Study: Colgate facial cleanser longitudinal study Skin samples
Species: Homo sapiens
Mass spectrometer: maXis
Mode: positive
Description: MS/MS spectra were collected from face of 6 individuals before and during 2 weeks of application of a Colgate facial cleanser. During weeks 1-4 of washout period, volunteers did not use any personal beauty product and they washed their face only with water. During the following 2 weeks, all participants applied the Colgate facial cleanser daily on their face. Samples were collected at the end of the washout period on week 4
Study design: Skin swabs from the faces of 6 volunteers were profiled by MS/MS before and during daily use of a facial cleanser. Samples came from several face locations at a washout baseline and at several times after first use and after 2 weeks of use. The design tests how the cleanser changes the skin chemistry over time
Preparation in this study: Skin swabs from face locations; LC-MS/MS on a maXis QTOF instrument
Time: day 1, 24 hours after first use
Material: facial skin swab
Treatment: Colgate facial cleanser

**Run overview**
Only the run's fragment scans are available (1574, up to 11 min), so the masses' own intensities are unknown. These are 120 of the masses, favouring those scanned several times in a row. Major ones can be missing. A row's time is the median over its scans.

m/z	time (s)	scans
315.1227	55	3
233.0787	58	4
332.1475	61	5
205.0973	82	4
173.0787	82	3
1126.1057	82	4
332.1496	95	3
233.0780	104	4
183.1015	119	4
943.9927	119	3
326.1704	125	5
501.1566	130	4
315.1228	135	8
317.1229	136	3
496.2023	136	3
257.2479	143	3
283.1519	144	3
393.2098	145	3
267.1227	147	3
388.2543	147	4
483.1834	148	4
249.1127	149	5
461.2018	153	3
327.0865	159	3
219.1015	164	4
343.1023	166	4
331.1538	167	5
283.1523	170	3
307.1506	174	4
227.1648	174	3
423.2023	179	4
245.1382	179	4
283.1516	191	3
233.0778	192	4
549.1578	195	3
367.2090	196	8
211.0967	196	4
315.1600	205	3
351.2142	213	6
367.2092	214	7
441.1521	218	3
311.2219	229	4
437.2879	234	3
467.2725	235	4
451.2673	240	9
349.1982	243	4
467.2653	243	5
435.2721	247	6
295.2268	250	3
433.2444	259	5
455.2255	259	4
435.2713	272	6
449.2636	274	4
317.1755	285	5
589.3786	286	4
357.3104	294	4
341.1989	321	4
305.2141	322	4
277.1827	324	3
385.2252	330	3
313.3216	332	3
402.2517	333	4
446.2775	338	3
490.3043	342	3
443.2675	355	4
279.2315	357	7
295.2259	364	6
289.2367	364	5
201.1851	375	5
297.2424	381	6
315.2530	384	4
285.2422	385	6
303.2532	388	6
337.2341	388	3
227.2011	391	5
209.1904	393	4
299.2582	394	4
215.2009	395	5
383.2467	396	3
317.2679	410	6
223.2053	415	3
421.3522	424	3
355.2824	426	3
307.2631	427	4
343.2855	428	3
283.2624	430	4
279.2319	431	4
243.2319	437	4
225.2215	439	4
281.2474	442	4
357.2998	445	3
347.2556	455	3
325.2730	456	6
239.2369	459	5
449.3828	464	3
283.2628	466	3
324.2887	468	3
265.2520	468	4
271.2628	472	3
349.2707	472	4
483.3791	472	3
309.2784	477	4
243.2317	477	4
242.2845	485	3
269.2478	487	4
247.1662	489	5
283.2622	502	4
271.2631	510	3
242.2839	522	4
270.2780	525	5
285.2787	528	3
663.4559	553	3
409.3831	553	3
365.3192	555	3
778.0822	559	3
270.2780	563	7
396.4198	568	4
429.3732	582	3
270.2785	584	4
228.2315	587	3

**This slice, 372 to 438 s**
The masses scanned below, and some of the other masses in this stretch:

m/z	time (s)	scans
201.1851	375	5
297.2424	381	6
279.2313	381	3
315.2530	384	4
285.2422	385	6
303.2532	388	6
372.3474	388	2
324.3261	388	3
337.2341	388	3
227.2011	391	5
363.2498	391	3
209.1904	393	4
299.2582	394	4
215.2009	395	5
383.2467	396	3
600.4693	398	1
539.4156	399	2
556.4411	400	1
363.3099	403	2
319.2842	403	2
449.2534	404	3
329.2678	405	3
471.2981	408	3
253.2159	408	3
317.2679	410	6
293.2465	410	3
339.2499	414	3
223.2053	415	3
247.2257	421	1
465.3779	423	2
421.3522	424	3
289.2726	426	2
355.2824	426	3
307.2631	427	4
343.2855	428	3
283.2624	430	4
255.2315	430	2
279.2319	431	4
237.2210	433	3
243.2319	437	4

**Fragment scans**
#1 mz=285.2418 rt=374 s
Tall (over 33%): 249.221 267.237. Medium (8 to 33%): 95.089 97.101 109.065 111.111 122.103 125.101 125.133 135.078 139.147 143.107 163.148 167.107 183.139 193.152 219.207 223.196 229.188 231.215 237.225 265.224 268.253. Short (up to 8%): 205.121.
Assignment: Likely formula C17H32O3 ([M+H]+, ion C17H33O3+). Much of the strong signal is not assigned to this ion.

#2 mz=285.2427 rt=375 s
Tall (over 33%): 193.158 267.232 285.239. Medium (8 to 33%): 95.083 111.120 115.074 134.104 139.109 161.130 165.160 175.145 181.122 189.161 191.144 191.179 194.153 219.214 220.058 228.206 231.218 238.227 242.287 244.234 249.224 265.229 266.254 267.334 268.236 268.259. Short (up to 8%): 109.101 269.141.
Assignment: Neutral losses: H2O to 267.232, 2 H2O to 249.224. Candidate ion formulas, none certain: C17H33O3+, score 0.17. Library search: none.

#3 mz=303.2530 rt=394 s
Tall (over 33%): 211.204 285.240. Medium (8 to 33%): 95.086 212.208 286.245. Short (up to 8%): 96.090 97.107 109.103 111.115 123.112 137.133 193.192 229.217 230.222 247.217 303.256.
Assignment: C17H34O4, seen as [M+H]+: MG 14:0. Branching and the place of the chain on the backbone are not determined. Class: monoacylglycerol.
Peak assignments: 303.256 = precursor; 285.240 = C17H33O3+ (H2O lost); 229.217 = C14H29O2+ (C3H6O2 lost); 137.133 = C10H17+; 95.086 = C7H11+

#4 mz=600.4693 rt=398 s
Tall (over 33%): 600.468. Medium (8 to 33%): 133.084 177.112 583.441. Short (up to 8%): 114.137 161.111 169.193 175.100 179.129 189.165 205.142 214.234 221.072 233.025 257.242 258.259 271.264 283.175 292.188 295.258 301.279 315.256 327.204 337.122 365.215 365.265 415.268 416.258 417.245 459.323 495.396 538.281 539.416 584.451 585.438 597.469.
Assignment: [M+NH4]+ of C30H62O10; a weak lead is Polidocanol, CCCCCCCCCCCCOCCOCCOCCOCCOCCOCCOCCOCCOCCO or something close to it.

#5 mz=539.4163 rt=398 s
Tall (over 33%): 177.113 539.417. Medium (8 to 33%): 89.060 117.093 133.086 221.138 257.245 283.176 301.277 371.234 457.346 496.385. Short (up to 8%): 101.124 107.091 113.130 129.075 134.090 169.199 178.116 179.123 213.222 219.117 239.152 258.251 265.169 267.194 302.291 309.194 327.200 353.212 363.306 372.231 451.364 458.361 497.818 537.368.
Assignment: Likely formula C28H58O9 ([M+H]+, ion C28H59O9+). Class: Organooxygen compounds.
Possible structures for C28H58O9 [M+H]+ (probability): Octaethylene glycol monododecyl ether, CCCCCCCCCCCCOCCOCCOCCOCCOCCOCCOCCOCCO (50%); something else (50%)
Peak assignments: 539.417 = precursor; 451.364 = C24H51O7+ (C4H8O2 lost); 327.200 = C14H31O8+; 283.176 = C12H27O7+; 267.194 = C16H27O3+; 257.245 = C16H33O2+; 221.138 = C10H21O5+; 213.222 = C14H29O+; 177.113 = C8H17O4+; 133.086 = C6H13O3+; 89.060 = C4H9O2+

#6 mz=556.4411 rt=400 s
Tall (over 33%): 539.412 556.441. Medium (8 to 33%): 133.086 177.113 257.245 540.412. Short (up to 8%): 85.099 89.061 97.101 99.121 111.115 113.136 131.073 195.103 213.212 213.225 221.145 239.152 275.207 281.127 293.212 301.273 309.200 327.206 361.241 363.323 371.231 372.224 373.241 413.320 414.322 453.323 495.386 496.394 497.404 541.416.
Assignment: Appears at about the same time as scan 5, and the two masses fit one molecule, C28H58O9, as [M+H]+ there and [M+NH4]+ here. [M+NH4]+ of C28H58O9; a weak lead is Octaethylene glycol monododecyl ether, CCCCCCCCCCCCOCCOCCOCCOCCOCCOCCOCCOCCO or something close to it.
Peak assignments: 556.441 = precursor; 539.412 = C28H59O9+ (NH3 lost); 495.386 = C26H55O8+ (C2H7NO lost); 372.224 = C15H34NO9+; 371.231 = C16H35O9+; 301.273 = C18H37O3+; 293.212 = C18H29O3+; 177.113 = C8H17O4+; 133.086 = C6H13O3+; 97.101 = C7H13+

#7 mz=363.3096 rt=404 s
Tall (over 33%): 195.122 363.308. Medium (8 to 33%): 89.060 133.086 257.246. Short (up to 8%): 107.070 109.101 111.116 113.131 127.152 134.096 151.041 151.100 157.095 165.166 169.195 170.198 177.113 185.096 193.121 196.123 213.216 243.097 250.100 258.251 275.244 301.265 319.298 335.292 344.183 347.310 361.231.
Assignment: Likely formula C20H42O5 ([M+H]+, ion C20H43O5+). Class: Organooxygen compounds.
Peak assignments: 363.308 = precursor; 257.246 = C16H33O2+; 195.122 = C8H19O5+; 169.195 = C12H25+; 111.116 = C8H15+; 107.070 = C4H11O3+

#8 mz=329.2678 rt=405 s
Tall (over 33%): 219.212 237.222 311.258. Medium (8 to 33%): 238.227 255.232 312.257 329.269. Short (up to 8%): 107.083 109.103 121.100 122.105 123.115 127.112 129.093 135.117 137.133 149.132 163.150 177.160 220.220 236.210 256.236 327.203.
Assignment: Ion formula C19H37O4+; adduct and structure open.
Peak assignments: 329.269 = precursor; 311.258 = C19H35O3+ (H2O lost); 255.232 = C16H31O2+ (C3H6O2 lost); 237.222 = C16H29O+ (C3H8O3 lost); 219.212 = C16H27+; 137.133 = C10H17+; 135.117 = C10H15+; 121.100 = C9H13+

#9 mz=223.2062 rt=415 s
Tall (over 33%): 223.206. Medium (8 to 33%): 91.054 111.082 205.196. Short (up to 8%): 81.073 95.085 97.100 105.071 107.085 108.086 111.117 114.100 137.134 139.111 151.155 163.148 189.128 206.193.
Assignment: Ion formula C15H27O+; adduct and structure open. Possibly formed in the source.
Peak assignments: 223.206 = precursor; 205.196 = C15H25+ (H2O lost); 163.148 = C12H19+ (C3H8O lost); 139.111 = C9H15O+ (C6H12 lost); 111.117 = C8H15+; 107.085 = C8H11+; 105.071 = C8H9+; 97.100 = C7H13+; 95.085 = C7H11+; 91.054 = C7H7+

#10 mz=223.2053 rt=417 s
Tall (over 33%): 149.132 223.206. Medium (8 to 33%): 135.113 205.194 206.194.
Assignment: Likely formula C15H26O ([M+H]+, ion C15H27O+).
Possible structures for C15H26O [M+H]+ (probability): Patchoulol, CC1CCC2(O)C(C)(C)C3CCC2(C)C1C3 (40%); Cedrol, CC1CCC2C(C)(C)C3CC12CCC3(C)O (16%); Caryolan-1-ol, CC12CCCC(O)(C1)C1CC(C)(C)C1CC2 (9%); gamma-Eudesmol, CC1=C2CC(C(C)(C)O)CCC2(C)CCC1 (7%); 2,6,6,8-tetramethyltricyclo[5.3.1.01,5]undecan-9-ol, CC1C(O)CC23CC1C(C)(C)C2CCC3C (3%); something else (25%)
Peak assignments: 223.206 = precursor; 205.194 = C15H25+ (H2O lost); 149.132 = C11H17+ (C4H10O lost)

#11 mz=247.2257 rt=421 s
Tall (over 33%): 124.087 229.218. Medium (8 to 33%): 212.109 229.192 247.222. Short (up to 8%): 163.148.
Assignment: Best ion formula, uncertain: C14H31O3+. A better scan would help confirm this.
Peak assignments: 229.218 = C14H29O2+ (H2O lost); 163.148 = C12H19+

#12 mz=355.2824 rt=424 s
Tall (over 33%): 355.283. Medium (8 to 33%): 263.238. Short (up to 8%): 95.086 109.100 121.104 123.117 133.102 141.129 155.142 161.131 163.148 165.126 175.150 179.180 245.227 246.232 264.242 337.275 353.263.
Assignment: Likely formula C21H38O4 ([M+H]+, ion C21H39O4+). Class: Fatty Acyls.
Peak assignments: 355.283 = precursor; 337.275 = C21H37O3+ (H2O lost); 263.238 = C18H31O+ (C3H8O3 lost); 245.227 = C18H29+; 179.180 = C13H23+; 165.126 = C11H17O+; 163.148 = C12H19+; 161.131 = C12H17+; 155.142 = C10H19O+; 133.102 = C10H13+; 123.117 = C9H15+; 109.100 = C8H13+; 95.086 = C7H11+

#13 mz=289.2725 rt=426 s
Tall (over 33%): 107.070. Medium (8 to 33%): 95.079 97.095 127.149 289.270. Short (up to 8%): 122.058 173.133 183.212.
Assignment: Likely formula C17H36O3 ([M+H]+, ion C17H37O3+).
Possible structures for C17H36O3 [M+H]+ (probability): 2-(2-tridecoxyethoxy)ethanol, CCCCCCCCCCCCCOCCOCCO (39%); 2-[2-(11-methyldodecoxy)ethoxy]ethanol, CC(C)CCCCCCCCCCOCCOCCO (4%); something else (57%)
Peak assignments: 183.212 = C13H27+; 127.149 = C9H19+; 107.070 = C4H11O3+

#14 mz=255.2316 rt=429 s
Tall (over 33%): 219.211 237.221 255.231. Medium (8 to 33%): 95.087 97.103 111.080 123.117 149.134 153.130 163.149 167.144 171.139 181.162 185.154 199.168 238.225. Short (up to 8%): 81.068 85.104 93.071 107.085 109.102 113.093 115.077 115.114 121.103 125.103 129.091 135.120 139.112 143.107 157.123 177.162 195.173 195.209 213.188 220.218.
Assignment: Ion formula C16H31O2+; adduct and structure open.
Peak assignments: 255.231 = precursor; 237.221 = C16H29O+ (H2O lost); 219.211 = C16H27+ (2 H2O lost); 199.168 = C12H23O2+ (C4H8 lost); 185.154 = C11H21O2+ (C5H10 lost); 177.162 = C13H21+; 171.139 = C10H19O2+ (C6H12 lost); 167.144 = C11H19O+ (C5H12O lost); 157.123 = C9H17O2+ (C7H14 lost); 143.107 = C8H15O2+; 129.091 = C7H13O2+; 123.117 = C9H15+; 111.080 = C7H11O+; 109.102 = C8H13+; 95.087 = C7H11+

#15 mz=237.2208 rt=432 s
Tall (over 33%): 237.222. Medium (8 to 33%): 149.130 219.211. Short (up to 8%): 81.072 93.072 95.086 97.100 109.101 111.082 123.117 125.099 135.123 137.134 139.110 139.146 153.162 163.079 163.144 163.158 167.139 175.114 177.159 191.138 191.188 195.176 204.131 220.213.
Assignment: Ion formula C16H29O+; adduct and structure open. Possibly formed in the source.
Peak assignments: 237.222 = precursor; 219.211 = C16H27+ (H2O lost); 195.176 = C13H23O+ (C3H6 lost); 137.134 = C10H17+; 123.117 = C9H15+; 109.101 = C8H13+; 97.100 = C7H13+; 95.086 = C7H11+

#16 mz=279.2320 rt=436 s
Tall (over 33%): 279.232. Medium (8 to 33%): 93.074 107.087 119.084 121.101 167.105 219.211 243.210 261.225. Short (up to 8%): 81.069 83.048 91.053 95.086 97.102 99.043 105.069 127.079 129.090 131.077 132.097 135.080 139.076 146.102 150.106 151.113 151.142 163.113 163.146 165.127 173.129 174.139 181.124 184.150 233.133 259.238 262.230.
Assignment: Ion formula C18H31O2+; adduct and structure open.
Peak assignments: 279.232 = precursor; 243.210 = C18H27+ (2 H2O lost); 219.211 = C16H27+ (C2H4O2 lost); 167.105 = C10H15O2+; 165.127 = C11H17O+; 163.113 = C11H15O+; 139.076 = C8H11O2+; 135.080 = C9H11O+; 129.090 = C7H13O2+; 121.101 = C9H13+; 119.084 = C9H11+; 107.087 = C8H11+; 105.069 = C8H9+; 97.102 = C7H13+; 95.086 = C7H11+; 83.048 = C5H7O+; 81.069 = C6H9+

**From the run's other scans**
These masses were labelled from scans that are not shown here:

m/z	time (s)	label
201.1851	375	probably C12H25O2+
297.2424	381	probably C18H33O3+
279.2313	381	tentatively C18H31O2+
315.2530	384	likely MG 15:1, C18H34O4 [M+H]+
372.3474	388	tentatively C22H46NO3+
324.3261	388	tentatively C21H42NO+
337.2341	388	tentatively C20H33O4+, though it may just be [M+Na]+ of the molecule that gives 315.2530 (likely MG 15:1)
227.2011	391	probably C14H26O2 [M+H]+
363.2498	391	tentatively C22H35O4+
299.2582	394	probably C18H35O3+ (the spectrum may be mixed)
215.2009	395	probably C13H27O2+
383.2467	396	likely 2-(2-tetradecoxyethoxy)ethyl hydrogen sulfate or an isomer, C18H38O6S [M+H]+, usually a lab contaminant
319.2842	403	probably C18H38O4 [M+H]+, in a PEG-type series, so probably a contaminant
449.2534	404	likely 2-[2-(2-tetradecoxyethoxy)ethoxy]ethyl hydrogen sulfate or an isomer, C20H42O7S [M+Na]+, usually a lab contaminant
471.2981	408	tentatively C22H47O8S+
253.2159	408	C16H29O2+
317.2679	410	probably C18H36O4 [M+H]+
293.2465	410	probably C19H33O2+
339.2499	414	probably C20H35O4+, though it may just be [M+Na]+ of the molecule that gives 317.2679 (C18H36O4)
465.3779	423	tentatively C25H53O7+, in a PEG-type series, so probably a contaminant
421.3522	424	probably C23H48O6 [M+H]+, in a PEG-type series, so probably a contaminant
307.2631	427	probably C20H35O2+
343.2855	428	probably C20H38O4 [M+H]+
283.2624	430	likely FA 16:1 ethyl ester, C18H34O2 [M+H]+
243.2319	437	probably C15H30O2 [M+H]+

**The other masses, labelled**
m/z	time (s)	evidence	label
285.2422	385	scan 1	probably C17H32O3 [M+H]+ (the spectrum may be mixed)
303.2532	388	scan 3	putatively MG 14:0, C17H34O4 [M+H]+
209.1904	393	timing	probably [M+H-H2O]+ of the molecule that gives 227.2011 (C14H26O2)
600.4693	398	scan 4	tentatively Polidocanol or an isomer, C30H62O10 [M+NH4]+, usually a lab contaminant
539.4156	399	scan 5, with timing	probably [M+H]+ of the molecule that gives 556.4411 (tentatively Octaethylene glycol monododecyl ether or an isomer), usually a lab contaminant
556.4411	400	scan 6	tentatively Octaethylene glycol monododecyl ether or an isomer, C28H58O9 [M+NH4]+, usually a lab contaminant
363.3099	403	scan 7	probably C20H42O5 [M+H]+, in a PEG-type series, so probably a contaminant
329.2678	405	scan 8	C19H37O4+
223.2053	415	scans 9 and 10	probably C15H26O [M+H]+
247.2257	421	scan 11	tentatively C14H31O3+
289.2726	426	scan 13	probably C17H36O3 [M+H]+, in a PEG-type series, so probably a contaminant
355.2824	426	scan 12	probably C21H38O4 [M+H]+
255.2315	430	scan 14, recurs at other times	C16H31O2+ (perhaps background, or a peak's tail)
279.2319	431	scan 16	C18H31O2+
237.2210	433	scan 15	C16H29O+

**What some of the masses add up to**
- At 391 s, 2 masses probably come from one molecule, C14H26O2: 227.2011 [M+H]+ and 209.1904 [M+H-H2O]+.
- At 400 s, 2 masses probably come from one molecule, tentatively Octaethylene glycol monododecyl ether or an isomer (C28H58O9), usually a lab contaminant: 556.4411 [M+NH4]+ and 539.4156 [M+H]+.